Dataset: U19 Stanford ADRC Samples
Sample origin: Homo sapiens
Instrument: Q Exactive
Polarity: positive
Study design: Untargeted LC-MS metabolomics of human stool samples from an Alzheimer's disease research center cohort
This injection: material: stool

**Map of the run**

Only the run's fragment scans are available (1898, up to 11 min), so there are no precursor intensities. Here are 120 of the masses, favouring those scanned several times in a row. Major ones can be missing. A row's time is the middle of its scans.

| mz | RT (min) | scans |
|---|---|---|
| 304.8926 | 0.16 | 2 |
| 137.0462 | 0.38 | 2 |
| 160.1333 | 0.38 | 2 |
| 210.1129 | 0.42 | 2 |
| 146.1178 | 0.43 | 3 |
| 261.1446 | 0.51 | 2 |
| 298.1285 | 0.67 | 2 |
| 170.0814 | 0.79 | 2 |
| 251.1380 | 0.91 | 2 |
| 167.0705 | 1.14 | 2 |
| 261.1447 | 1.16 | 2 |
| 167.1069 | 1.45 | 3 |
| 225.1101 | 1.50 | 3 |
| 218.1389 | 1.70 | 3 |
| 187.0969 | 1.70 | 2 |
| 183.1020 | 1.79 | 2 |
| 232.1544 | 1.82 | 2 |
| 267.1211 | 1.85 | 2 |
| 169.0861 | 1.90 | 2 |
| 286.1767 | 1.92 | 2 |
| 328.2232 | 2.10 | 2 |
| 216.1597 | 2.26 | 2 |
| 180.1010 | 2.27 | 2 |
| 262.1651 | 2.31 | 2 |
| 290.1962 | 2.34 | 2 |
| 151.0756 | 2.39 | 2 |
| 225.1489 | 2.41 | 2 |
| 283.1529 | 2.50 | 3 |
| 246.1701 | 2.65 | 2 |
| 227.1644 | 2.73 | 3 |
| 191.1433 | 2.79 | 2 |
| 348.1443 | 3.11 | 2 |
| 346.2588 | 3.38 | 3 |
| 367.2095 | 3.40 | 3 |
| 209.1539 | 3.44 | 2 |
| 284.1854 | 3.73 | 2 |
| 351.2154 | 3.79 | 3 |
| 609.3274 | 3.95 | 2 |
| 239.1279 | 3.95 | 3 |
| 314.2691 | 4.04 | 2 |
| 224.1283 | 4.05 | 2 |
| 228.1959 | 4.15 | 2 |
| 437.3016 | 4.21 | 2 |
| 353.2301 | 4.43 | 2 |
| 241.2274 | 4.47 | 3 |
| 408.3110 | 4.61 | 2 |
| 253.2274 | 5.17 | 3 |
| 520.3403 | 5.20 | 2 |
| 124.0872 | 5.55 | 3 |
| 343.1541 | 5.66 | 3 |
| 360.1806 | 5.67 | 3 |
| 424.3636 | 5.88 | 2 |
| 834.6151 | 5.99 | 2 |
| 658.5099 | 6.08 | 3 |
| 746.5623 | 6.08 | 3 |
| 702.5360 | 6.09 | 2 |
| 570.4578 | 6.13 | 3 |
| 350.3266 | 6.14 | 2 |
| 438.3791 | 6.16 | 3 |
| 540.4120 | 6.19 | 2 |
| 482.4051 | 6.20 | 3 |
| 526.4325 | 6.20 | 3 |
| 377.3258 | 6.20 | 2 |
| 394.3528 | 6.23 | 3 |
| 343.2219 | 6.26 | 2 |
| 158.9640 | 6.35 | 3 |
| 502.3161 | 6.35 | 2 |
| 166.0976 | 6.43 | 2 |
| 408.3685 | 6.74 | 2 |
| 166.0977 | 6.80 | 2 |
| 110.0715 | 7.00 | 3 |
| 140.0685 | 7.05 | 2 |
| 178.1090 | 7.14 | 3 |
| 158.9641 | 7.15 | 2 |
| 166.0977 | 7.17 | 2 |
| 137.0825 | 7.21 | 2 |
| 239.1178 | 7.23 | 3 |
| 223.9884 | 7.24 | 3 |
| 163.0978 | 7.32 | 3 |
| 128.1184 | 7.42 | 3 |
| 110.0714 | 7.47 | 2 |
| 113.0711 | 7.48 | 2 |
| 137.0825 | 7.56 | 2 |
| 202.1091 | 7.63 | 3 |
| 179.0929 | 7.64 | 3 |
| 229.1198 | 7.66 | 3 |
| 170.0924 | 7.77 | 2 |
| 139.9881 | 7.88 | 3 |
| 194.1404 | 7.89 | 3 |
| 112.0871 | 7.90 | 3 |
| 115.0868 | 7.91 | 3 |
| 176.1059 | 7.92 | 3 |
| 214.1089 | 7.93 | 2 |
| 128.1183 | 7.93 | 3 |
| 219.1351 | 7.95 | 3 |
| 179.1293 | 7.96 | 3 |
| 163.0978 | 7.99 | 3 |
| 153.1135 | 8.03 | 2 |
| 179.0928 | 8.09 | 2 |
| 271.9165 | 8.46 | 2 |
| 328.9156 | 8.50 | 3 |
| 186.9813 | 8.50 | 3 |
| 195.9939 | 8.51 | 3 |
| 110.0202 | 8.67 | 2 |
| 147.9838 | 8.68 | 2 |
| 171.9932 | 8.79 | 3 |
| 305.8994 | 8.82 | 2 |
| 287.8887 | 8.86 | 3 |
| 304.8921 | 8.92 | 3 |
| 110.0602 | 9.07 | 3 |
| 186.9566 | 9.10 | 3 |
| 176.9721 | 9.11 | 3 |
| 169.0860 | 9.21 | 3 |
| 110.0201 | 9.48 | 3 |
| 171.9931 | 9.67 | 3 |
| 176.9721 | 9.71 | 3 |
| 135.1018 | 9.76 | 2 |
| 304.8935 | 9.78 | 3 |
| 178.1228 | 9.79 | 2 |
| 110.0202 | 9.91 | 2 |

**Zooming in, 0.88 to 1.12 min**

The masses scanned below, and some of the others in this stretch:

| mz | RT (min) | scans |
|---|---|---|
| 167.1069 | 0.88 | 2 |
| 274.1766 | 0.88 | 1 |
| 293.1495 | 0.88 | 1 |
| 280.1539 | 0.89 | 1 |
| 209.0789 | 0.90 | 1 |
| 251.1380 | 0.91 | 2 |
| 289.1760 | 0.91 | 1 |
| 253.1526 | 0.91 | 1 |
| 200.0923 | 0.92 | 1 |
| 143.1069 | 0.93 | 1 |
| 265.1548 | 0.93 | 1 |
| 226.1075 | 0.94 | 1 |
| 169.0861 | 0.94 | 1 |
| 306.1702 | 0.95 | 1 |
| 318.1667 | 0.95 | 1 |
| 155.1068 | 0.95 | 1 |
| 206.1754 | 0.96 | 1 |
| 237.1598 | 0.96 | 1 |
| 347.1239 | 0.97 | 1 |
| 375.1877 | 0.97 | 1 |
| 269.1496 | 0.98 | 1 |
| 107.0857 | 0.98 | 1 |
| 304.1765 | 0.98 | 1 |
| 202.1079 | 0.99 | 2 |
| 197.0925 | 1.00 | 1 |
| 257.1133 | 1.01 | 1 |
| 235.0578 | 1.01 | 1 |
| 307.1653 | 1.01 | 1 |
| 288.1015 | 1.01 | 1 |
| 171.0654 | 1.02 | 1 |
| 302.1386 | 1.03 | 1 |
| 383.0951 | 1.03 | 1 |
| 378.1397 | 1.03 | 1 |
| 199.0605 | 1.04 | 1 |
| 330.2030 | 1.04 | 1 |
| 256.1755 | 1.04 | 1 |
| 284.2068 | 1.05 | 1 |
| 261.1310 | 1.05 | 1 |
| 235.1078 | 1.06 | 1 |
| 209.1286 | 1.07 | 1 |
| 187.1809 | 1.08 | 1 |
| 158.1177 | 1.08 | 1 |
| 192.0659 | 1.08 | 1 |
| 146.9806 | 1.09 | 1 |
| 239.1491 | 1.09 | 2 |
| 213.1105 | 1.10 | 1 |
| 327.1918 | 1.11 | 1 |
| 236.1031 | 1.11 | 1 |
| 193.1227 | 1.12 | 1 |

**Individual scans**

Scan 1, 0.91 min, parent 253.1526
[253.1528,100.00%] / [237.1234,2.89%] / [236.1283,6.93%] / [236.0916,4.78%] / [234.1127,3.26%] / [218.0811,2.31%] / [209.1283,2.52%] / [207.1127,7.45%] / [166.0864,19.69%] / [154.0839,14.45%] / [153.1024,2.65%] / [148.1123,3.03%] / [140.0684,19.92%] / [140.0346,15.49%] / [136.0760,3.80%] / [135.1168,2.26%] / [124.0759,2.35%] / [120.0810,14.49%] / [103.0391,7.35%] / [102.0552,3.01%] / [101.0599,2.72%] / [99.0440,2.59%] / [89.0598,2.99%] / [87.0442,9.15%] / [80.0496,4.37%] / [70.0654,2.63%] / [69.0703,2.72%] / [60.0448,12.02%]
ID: Ion C11H22N2NaO3+, likely [M+Na]+ of C11H22N2O3; structure open. (p = 0.93).
Fragment ions: 60.0448: C2H6NO+ | 69.0703: C5H9+ | 70.0654: C4H8N+ | 80.0496: C5H6N+ | 87.0442: C4H7O2+ | 99.0440: C5H7O2+ | 101.0599: C5H9O2+ | 102.0552: C4H8NO2+ | 103.0391: C4H7O3+ | 120.0810: C8H10N+ | 124.0759: C7H10NO+ | 135.1168: C10H15+ | 136.0760: C8H10NO+ | 140.0684: C5H11NNaO2+ | 148.1123: C10H14N+ | 153.1024: C8H13N2O+ | 154.0839: C6H13NNaO2+ | 166.0864: C9H12NO2+ | 253.1528: precursor

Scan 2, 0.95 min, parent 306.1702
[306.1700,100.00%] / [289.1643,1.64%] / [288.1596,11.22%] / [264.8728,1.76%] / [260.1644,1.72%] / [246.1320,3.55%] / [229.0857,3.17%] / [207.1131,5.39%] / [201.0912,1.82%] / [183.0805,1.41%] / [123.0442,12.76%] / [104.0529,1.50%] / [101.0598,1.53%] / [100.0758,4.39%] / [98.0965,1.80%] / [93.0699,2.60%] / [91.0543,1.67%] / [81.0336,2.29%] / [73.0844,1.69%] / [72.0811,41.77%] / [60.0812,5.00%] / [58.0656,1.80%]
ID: Ion formula probably C17H24NO4+. (p = 0.68).
Fragment ions: 58.0656: C3H8N+ | 60.0812: C3H10N+ | 72.0811: C4H10N+ | 81.0336: C5H5O+ | 93.0699: C7H9+ | 98.0965: C6H12N+ | 100.0758: C5H10NO+ | 123.0442: C7H7O2+ | 201.0912: C13H13O2+ | 229.0857: C14H13O3+ | 260.1644: C16H22NO2+ | 288.1596: C17H22NO3+ | 306.1700: precursor

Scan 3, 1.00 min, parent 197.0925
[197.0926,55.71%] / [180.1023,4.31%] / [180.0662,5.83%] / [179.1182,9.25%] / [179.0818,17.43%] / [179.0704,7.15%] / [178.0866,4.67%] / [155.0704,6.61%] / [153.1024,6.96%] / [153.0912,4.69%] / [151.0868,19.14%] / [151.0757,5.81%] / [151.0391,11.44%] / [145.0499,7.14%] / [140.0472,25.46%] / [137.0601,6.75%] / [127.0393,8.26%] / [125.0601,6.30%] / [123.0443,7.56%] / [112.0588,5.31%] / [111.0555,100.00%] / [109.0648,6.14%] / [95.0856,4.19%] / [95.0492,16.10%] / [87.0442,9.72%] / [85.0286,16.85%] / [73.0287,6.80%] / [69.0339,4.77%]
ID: The ion is C9H13N2O3+. (p = 0.98).
Fragment ions: 69.0339: C4H5O+ | 73.0287: C3H5O2+ | 85.0286: C4H5O2+ | 87.0442: C4H7O2+ | 95.0492: C6H7O+ | 95.0856: C7H11+ | 109.0648: C7H9O+ | 111.0555: C5H7N2O+ | 123.0443: C7H7O2+ | 125.0601: C7H9O2+ | 127.0393: C6H7O3+ | 137.0601: C8H9O2+ | 140.0472: C7H8O3+• | 151.0391: C8H7O3+ | 151.0868: C8H11N2O+ | 153.1024: C8H13N2O+ | 155.0704: C8H11O3+ | 179.0818: C9H11N2O2+ | 180.0662: C9H10NO3+ | 197.0926: precursor

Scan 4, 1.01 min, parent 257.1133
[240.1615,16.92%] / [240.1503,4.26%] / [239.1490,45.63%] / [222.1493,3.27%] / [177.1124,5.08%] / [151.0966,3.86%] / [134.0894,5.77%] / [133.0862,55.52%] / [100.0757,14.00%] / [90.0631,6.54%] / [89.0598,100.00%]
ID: The ion is C11H17N2O5+. Another ion of the same compound would help confirm this. (p = 0.96).
Fragment ions: 89.0598: C4H9O2+ | 100.0757: C5H10NO+ | 133.0862: C6H13O3+

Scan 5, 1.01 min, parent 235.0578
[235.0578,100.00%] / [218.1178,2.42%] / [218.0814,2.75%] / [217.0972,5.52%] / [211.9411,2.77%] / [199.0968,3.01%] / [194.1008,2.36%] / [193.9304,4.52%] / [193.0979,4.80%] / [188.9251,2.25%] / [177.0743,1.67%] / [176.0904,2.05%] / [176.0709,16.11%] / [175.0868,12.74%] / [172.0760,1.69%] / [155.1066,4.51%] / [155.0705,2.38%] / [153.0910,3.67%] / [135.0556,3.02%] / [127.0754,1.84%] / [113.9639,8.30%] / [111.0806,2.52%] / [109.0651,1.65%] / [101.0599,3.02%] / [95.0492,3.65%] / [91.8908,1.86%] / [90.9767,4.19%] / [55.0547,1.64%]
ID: Ion formula probably C10H12NaO5+. A better scan would help confirm this.

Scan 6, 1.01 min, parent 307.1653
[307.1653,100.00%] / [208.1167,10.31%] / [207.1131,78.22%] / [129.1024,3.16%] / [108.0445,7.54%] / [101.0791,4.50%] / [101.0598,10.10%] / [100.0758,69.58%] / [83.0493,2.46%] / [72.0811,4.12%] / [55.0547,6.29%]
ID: Ion formula probably C16H23N2O4+. Another ion of the same compound would help confirm this. (p = 0.82).
Fragment ions: 55.0547: C4H7+ | 72.0811: C4H10N+ | 100.0758: C5H10NO+ | 101.0598: C5H9O2+ | 108.0445: C6H6NO+ | 129.1024: C6H13N2O+ | 207.1131: C11H15N2O2+ | 307.1653: precursor

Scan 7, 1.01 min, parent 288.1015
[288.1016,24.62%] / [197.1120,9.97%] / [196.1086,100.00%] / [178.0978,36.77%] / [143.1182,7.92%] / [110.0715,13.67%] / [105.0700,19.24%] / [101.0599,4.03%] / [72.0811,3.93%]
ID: Low-mass fragments fit 143.1182 C7H15N2O+, 105.0700 C8H9+. Candidate ion formulas, none certain: C11H18N3O4S+, score 0.46. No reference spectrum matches.

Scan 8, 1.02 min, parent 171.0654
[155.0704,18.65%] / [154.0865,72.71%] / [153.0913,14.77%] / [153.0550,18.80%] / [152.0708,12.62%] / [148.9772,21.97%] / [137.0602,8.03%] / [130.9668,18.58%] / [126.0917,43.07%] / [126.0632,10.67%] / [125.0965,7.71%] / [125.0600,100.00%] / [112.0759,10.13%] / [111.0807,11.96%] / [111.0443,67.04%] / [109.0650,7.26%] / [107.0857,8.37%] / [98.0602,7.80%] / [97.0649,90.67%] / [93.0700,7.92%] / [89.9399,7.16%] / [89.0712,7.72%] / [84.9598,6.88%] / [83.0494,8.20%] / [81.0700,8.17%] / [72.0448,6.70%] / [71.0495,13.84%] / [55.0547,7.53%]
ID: Ion C8H11O4+, likely [M+H]+ of C8H10O4; structure open. (p = 0.91).
Fragment ions: 55.0547: C4H7+ | 71.0495: C4H7O+ | 81.0700: C6H9+ | 83.0494: C5H7O+ | 93.0700: C7H9+ | 97.0649: C6H9O+ | 109.0650: C7H9O+ | 111.0443: C6H7O2+ | 125.0600: C7H9O2+ | 153.0550: C8H9O3+

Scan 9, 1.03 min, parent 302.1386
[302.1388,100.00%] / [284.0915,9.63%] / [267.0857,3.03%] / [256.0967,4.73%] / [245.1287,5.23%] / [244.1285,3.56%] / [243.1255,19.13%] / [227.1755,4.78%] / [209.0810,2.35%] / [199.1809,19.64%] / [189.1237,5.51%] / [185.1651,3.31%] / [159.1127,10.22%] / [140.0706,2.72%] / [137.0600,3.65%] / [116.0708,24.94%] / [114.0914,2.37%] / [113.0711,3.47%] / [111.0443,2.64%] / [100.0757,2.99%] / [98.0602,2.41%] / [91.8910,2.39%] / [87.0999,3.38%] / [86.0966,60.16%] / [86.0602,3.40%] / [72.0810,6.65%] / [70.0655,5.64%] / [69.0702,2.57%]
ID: Ion C17H20NO4+, likely [M+H]+ of C17H19NO4; structure open. A better scan would help confirm this. (p = 0.79).
Fragment ions: 69.0702: C5H9+ | 70.0655: C4H8N+ | 72.0810: C4H10N+ | 86.0602: C4H8NO+ | 86.0966: C5H12N+ | 98.0602: C5H8NO+ | 100.0757: C5H10NO+ | 111.0443: C6H7O2+ | 116.0708: C5H10NO2+ | 137.0600: C8H9O2+ | 140.0706: C7H10NO2+ | 243.1255: C15H17NO2+• | 256.0967: C15H14NO3+ | 302.1388: precursor
Candidates for C17H19NO4 [M+H]+, with the chance of each: Fenoxycarb, CCOC(=O)NCCOc1ccc(Oc2ccccc2)cc1 25% | other 75%

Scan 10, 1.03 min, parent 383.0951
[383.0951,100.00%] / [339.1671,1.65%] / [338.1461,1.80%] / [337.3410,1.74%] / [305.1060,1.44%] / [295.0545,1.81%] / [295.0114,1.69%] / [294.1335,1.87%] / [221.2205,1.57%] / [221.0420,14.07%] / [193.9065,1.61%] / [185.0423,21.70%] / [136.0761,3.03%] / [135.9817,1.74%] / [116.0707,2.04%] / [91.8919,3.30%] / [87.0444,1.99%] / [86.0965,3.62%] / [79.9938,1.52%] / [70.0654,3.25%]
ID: Neutral losses: C6H10O5 to 221.0420. Low-mass fragments fit 136.0761 C8H10NO+, 116.0707 C5H10NO2+, 87.0444 C4H7O2+, 86.0965 C5H12N+, 70.0654 C4H8N+. Formula: undetermined. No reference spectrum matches.

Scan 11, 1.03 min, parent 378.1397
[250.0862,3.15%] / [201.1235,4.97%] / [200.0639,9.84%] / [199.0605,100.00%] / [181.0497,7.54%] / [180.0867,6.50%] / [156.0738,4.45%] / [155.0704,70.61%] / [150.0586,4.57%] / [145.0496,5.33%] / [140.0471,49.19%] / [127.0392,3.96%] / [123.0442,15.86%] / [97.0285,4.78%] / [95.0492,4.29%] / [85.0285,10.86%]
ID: [M+NH4]+ of C15H20O10: Glucosyringic acid, COc1cc(C(=O)O)cc(OC)c1OC1OC(CO)C(O)C(O)C1O, or an isomer much like it. (p = 0.93). Likely class: Tannins.
Fragment ions: 85.0285: C4H5O2+ | 95.0492: C6H7O+ | 97.0285: C5H5O2+ | 123.0442: C7H7O2+ | 140.0471: C7H8O3+• | 145.0496: C6H9O4+ | 155.0704: C8H11O3+ | 180.0867: C6H14NO5+ | 181.0497: C9H9O4+ | 199.0605: C9H11O5+
Candidates for C15H20O10 [M+NH4]+, with the chance of each: Glucosyringic acid, COc1cc(C(=O)O)cc(OC)c1OC1OC(CO)C(O)C(O)C1O 40% | Benzoic acid + 1O, 2MeO, O-Hex, COc1cc(C(=O)OC2OC(CO)C(O)C(O)C2O)cc(OC)c1O 12% | other 48%

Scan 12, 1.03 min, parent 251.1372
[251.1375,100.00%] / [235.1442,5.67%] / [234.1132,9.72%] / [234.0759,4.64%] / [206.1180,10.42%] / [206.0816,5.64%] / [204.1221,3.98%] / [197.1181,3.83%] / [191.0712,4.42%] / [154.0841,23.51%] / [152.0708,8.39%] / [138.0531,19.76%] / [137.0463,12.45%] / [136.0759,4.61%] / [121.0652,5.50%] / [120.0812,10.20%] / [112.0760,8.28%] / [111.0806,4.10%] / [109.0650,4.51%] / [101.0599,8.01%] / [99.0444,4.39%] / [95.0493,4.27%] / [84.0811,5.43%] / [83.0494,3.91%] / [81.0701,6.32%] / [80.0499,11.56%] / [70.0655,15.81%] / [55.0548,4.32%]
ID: Ion C11H20N2NaO3+, likely [M+Na]+ of C11H20N2O3; structure open. A better scan would help confirm this. (p = 0.72).
Fragment ions: 55.0548: C4H7+ | 70.0655: C4H8N+ | 80.0499: C5H6N+ | 81.0701: C6H9+ | 83.0494: C5H7O+ | 84.0811: C5H10N+ | 95.0493: C6H7O+ | 99.0444: C5H7O2+ | 101.0599: C5H9O2+ | 109.0650: C7H9O+ | 111.0806: C7H11O+ | 112.0760: C6H10NO+ | 120.0812: C8H10N+ | 121.0652: C8H9O+ | 136.0759: C8H10NO+ | 137.0463: C7H7NO2+• | 138.0531: C5H9NNaO2+ | 152.0708: C8H10NO2+ | 154.0841: C6H13NNaO2+ | 197.1181: C11H17O3+ | 251.1375: precursor
Candidates for C11H20N2O3 [M+Na]+, with the chance of each: Leucylproline, CC(C)CC(N)C(=O)N1CCCC1C(=O)O 10% | H-Ile-Pro-OH, CCC(C)C(N)C(=O)N1CCCC1C(=O)O 5% | other 85%

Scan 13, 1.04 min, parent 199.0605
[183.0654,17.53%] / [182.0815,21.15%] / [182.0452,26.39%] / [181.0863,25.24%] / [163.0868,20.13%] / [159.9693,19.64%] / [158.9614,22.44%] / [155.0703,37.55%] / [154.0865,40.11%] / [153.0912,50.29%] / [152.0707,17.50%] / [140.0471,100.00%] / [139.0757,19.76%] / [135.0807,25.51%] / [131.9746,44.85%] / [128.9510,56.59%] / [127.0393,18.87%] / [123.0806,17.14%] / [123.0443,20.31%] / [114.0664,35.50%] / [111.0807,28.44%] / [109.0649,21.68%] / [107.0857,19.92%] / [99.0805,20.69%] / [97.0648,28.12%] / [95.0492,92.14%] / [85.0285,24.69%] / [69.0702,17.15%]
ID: Ion C9H11O5+, likely [M+H]+ of C9H10O5; structure open. A better scan would help confirm this. (p = 0.93).
Fragment ions: 69.0702: C5H9+ | 85.0285: C4H5O2+ | 95.0492: C6H7O+ | 97.0648: C6H9O+ | 99.0805: C6H11O+ | 109.0649: C7H9O+ | 111.0807: C7H11O+ | 123.0443: C7H7O2+ | 127.0393: C6H7O3+ | 140.0471: C7H8O3+• | 155.0703: C8H11O3+
Candidates for C9H10O5 [M+H]+, with the chance of each: Syringic acid, COc1cc(C(=O)O)cc(OC)c1O 13% | 3-Hydroxy-4,5-dimethoxybenzoic acid, COc1cc(C(=O)O)cc(O)c1OC 9% | other 78%

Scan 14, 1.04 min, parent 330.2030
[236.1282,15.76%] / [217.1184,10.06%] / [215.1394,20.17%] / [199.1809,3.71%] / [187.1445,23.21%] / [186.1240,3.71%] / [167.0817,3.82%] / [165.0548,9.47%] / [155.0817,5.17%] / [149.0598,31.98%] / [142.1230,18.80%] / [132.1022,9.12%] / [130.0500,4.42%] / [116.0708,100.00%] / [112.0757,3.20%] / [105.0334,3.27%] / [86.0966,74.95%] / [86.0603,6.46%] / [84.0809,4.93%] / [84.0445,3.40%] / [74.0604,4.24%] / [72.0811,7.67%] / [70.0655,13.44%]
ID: Ion C15H28N3O5+, likely [M+H]+ of C15H27N3O5; structure open. (p = 0.95). Likely class: Carboxylic acids and derivatives.
Fragment ions: 70.0655: C4H8N+ | 72.0811: C4H10N+ | 74.0604: C3H8NO+ | 84.0809: C5H10N+ | 86.0603: C4H8NO+ | 86.0966: C5H12N+ | 116.0708: C5H10NO2+ | 130.0500: C5H8NO3+ | 132.1022: C6H14NO2+ | 142.1230: C8H16NO+ | 149.0598: C9H9O2+ | 155.0817: C7H11N2O2+ | 165.0548: C9H9O3+ | 187.1445: C9H19N2O2+ | 215.1394: C10H19N2O3+ | 217.1184: C9H17N2O4+ | 236.1282: C13H18NO3+
Candidates for C15H27N3O5 [M+H]+, with the chance of each: Thr-Ile-Pro, CCC(C)C(NC(=O)C(N)C(C)O)C(=O)N1CCCC1C(=O)O 8% | Thr-Leu-Pro, CC(C)CC(NC(=O)C(N)C(C)O)C(=O)N1CCCC1C(=O)O 4% | other 88%

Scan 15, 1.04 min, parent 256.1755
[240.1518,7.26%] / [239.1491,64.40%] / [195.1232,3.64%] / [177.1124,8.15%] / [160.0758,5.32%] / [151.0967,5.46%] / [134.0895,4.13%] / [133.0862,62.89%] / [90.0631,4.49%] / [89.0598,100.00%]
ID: Best structure, with high confidence: pentaethylene glycol, OCCOCCOCCOCCOCCO (C10H22O6, [M+NH4]+). (p = 0.91). Likely class: Organooxygen compounds.
Fragment ions: 89.0598: C4H9O2+ | 133.0862: C6H13O3+ | 151.0967: C6H15O4+ | 177.1124: C8H17O4+ | 239.1491: C10H23O6+
Candidates for C10H22O6 [M+NH4]+, with the chance of each: pentaethylene glycol, OCCOCCOCCOCCOCCO 91% | other 9%

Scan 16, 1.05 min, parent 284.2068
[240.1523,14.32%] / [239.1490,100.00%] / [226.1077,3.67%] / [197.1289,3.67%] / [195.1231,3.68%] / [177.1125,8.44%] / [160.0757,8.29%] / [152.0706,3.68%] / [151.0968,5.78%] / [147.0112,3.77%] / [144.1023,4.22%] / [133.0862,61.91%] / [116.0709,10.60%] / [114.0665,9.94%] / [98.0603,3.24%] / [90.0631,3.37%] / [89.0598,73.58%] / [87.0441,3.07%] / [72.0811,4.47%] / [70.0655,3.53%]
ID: Tentatively 3,6,9,12,15-Pentaoxaheptadecan-1-ol, CCOCCOCCOCCOCCOCCO (C12H26O6, [M+NH4]+). (p = 0.52). Likely class: Organooxygen compounds.
Fragment ions: 89.0598: C4H9O2+ | 133.0862: C6H13O3+ | 151.0968: C6H15O4+ | 239.1490: C10H23O6+
Candidates for C12H26O6 [M+NH4]+, with the chance of each: 3,6,9,12,15-Pentaoxaheptadecan-1-ol, CCOCCOCCOCCOCCOCCO 52% | other 48%

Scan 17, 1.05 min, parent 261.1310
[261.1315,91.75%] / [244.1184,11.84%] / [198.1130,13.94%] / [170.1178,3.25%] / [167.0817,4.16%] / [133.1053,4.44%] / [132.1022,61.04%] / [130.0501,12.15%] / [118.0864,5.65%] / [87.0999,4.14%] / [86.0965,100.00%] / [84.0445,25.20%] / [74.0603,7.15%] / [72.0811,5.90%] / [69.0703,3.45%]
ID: Comes out with scan 15, and the two masses fit one molecule, C10H22O6, as [M+NH4]+ there and [M+Na]+ here. From this scan alone: Low-mass fragments fit 132.1022 C6H14NO2+, 118.0864 C5H12NO2+, 86.0965 C5H12N+, 84.0445 C4H6NO+, 74.0603 C3H8NO+, 72.0811 C4H10N+. Formula: undetermined. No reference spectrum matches.

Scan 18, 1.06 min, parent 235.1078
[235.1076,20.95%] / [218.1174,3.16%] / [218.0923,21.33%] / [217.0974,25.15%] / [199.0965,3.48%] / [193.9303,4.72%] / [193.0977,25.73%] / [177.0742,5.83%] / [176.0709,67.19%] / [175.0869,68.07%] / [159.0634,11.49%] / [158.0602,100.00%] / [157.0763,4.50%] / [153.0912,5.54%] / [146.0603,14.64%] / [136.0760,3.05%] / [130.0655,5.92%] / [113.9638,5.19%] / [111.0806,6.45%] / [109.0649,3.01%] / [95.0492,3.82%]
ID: Ion C12H15N2O3+, likely [M+H]+ of C12H14N2O3; structure open. (p = 0.80).
Fragment ions: 111.0806: C7H11O+ | 130.0655: C9H8N+ | 146.0603: C9H8NO+ | 153.0912: C9H13O2+ | 157.0763: C10H9N2+ | 158.0602: C10H8NO+ | 175.0869: C10H11N2O+ | 176.0709: C10H10NO2+ | 193.0977: C10H13N2O2+ | 217.0974: C12H13N2O2+ | 235.1076: precursor

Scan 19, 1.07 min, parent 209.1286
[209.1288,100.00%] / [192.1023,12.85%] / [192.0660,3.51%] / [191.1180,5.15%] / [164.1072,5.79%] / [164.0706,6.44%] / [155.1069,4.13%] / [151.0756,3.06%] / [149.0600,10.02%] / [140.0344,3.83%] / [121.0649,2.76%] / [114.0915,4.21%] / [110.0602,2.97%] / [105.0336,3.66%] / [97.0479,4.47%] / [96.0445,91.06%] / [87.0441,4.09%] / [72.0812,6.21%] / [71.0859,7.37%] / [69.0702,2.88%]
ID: The ion is C11H17N2O2+. (p = 0.98).
Fragment ions: 71.0859: C5H11+ | 72.0812: C4H10N+ | 87.0441: C4H7O2+ | 96.0445: C5H6NO+ | 105.0336: C7H5O+ | 114.0915: C6H12NO+ | 149.0600: C9H9O2+ | 155.1069: C9H15O2+ | 164.0706: C9H10NO2+ | 164.1072: C10H14NO+ | 191.1180: C11H15N2O+ | 192.1023: C11H14NO2+ | 209.1288: precursor

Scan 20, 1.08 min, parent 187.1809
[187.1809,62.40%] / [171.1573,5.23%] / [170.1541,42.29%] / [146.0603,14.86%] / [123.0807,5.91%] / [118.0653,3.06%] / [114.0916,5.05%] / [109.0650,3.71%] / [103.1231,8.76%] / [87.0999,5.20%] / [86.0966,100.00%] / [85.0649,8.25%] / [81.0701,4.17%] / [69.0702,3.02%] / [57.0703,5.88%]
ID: Ion C10H23N2O+, likely [M+H]+ of C10H22N2O; structure open. (p = 0.98). Likely class: Carboximidic acids and derivatives.
Fragment ions: 57.0703: C4H9+ | 81.0701: C6H9+ | 85.0649: C5H9O+ | 86.0966: C5H12N+ | 103.1231: C5H15N2+ | 114.0916: C6H12NO+ | 170.1541: C10H20NO+ | 187.1809: precursor

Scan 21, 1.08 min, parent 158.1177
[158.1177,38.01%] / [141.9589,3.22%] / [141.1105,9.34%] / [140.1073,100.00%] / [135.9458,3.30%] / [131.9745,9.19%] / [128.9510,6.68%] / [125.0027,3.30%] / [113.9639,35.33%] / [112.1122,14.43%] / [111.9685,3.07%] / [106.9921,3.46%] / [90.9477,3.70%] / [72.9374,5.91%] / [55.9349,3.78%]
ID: The ion is C8H16NO2+. (p = 1.00).
Fragment ions: 112.1122: C7H14N+ | 140.1073: C8H14NO+ | 158.1177: precursor

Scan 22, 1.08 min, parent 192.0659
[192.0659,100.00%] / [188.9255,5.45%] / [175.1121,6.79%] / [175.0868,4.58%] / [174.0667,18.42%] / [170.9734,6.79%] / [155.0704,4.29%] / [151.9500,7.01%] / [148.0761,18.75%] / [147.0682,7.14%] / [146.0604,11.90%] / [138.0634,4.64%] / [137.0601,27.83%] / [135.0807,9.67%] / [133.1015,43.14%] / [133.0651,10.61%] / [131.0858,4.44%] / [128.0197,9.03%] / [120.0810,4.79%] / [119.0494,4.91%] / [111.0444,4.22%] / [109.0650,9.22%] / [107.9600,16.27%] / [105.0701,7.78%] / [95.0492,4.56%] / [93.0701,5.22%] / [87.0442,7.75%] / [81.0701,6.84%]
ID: Ion C10H10NO3+, likely [M+H]+ of C10H9NO3; structure open.

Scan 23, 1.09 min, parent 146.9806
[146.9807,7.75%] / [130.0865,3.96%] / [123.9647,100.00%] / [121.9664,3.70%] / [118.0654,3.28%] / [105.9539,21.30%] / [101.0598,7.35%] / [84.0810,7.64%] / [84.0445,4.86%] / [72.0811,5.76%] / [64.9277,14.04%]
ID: Reads as inorganic or metal-containing ion. (p = 0.80)

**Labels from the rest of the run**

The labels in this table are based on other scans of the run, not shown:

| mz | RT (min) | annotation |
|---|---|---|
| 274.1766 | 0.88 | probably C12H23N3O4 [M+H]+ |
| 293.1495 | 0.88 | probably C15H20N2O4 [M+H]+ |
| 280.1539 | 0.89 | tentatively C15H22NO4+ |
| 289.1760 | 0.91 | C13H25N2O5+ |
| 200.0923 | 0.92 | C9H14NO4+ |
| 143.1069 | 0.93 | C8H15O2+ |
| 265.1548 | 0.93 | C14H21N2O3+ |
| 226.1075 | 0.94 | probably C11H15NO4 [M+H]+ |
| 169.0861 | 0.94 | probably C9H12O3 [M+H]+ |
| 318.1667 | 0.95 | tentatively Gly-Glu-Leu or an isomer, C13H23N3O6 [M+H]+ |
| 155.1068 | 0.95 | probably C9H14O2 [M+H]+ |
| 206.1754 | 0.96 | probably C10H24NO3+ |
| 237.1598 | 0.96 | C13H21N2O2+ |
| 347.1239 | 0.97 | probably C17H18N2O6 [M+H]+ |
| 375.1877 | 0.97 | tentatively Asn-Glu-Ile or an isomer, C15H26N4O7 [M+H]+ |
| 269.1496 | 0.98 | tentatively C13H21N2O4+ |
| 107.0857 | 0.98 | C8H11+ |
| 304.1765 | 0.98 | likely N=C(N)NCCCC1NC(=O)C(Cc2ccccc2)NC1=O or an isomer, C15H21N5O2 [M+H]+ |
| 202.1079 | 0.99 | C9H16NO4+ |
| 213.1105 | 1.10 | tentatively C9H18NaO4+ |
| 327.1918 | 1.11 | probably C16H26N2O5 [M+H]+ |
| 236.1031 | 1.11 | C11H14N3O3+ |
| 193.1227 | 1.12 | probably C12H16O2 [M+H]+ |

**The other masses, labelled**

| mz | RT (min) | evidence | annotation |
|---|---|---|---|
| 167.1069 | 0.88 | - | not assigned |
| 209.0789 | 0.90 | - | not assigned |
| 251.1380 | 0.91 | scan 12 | probably C11H20N2O3 [M+Na]+ |
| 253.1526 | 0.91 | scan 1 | probably C11H22N2O3 [M+Na]+ |
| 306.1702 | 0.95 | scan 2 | tentatively C17H24NO4+ |
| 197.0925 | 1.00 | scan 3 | C9H13N2O3+ |
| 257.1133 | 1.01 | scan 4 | probably C11H17N2O5+ |
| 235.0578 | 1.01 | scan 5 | tentatively C10H12NaO5+ |
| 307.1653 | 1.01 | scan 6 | tentatively C16H23N2O4+ |
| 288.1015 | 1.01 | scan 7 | not assigned |
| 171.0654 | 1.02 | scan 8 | probably C8H10O4 [M+H]+ |
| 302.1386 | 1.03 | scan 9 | probably C17H19NO4 [M+H]+ |
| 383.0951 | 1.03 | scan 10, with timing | probably [M+Na]+ of the molecule that gives 378.1397 (Glucosyringic acid or an isomer) |
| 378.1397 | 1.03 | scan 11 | Glucosyringic acid or an isomer, C15H20O10 [M+NH4]+ |
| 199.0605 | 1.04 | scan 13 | probably C9H10O5 [M+H]+ |
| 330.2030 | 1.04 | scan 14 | probably C15H27N3O5 [M+H]+ |
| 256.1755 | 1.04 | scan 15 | pentaethylene glycol, C10H22O6 [M+NH4]+, usually a lab contaminant |
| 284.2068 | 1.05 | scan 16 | tentatively 3,6,9,12,15-Pentaoxaheptadecan-1-ol, C12H26O6 [M+NH4]+, usually a lab contaminant |
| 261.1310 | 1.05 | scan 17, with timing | probably [M+Na]+ of the molecule that gives 256.1755 (pentaethylene glycol), usually a lab contaminant |
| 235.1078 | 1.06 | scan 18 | probably C12H14N2O3 [M+H]+ |
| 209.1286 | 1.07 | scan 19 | C11H17N2O2+ |
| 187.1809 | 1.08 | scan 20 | probably C10H22N2O [M+H]+ |
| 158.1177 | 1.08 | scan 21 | C8H16NO2+ |
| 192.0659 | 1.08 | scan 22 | probably C10H9NO3 [M+H]+ |
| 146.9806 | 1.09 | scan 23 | probably an inorganic or metal-containing ion |
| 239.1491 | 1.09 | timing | probably [M+H]+ of the molecule that gives 256.1755 (pentaethylene glycol), usually a lab contaminant |

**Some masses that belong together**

- At 1.03 min, 2 masses probably come from one molecule, Glucosyringic acid or an isomer (C15H20O10): 378.1397 [M+NH4]+ and 383.0951 [M+Na]+.
- At 1.04 min, 3 masses probably come from one molecule, pentaethylene glycol (C10H22O6), usually a lab contaminant: 256.1755 [M+NH4]+, 239.1491 [M+H]+ and 261.1310 [M+Na]+.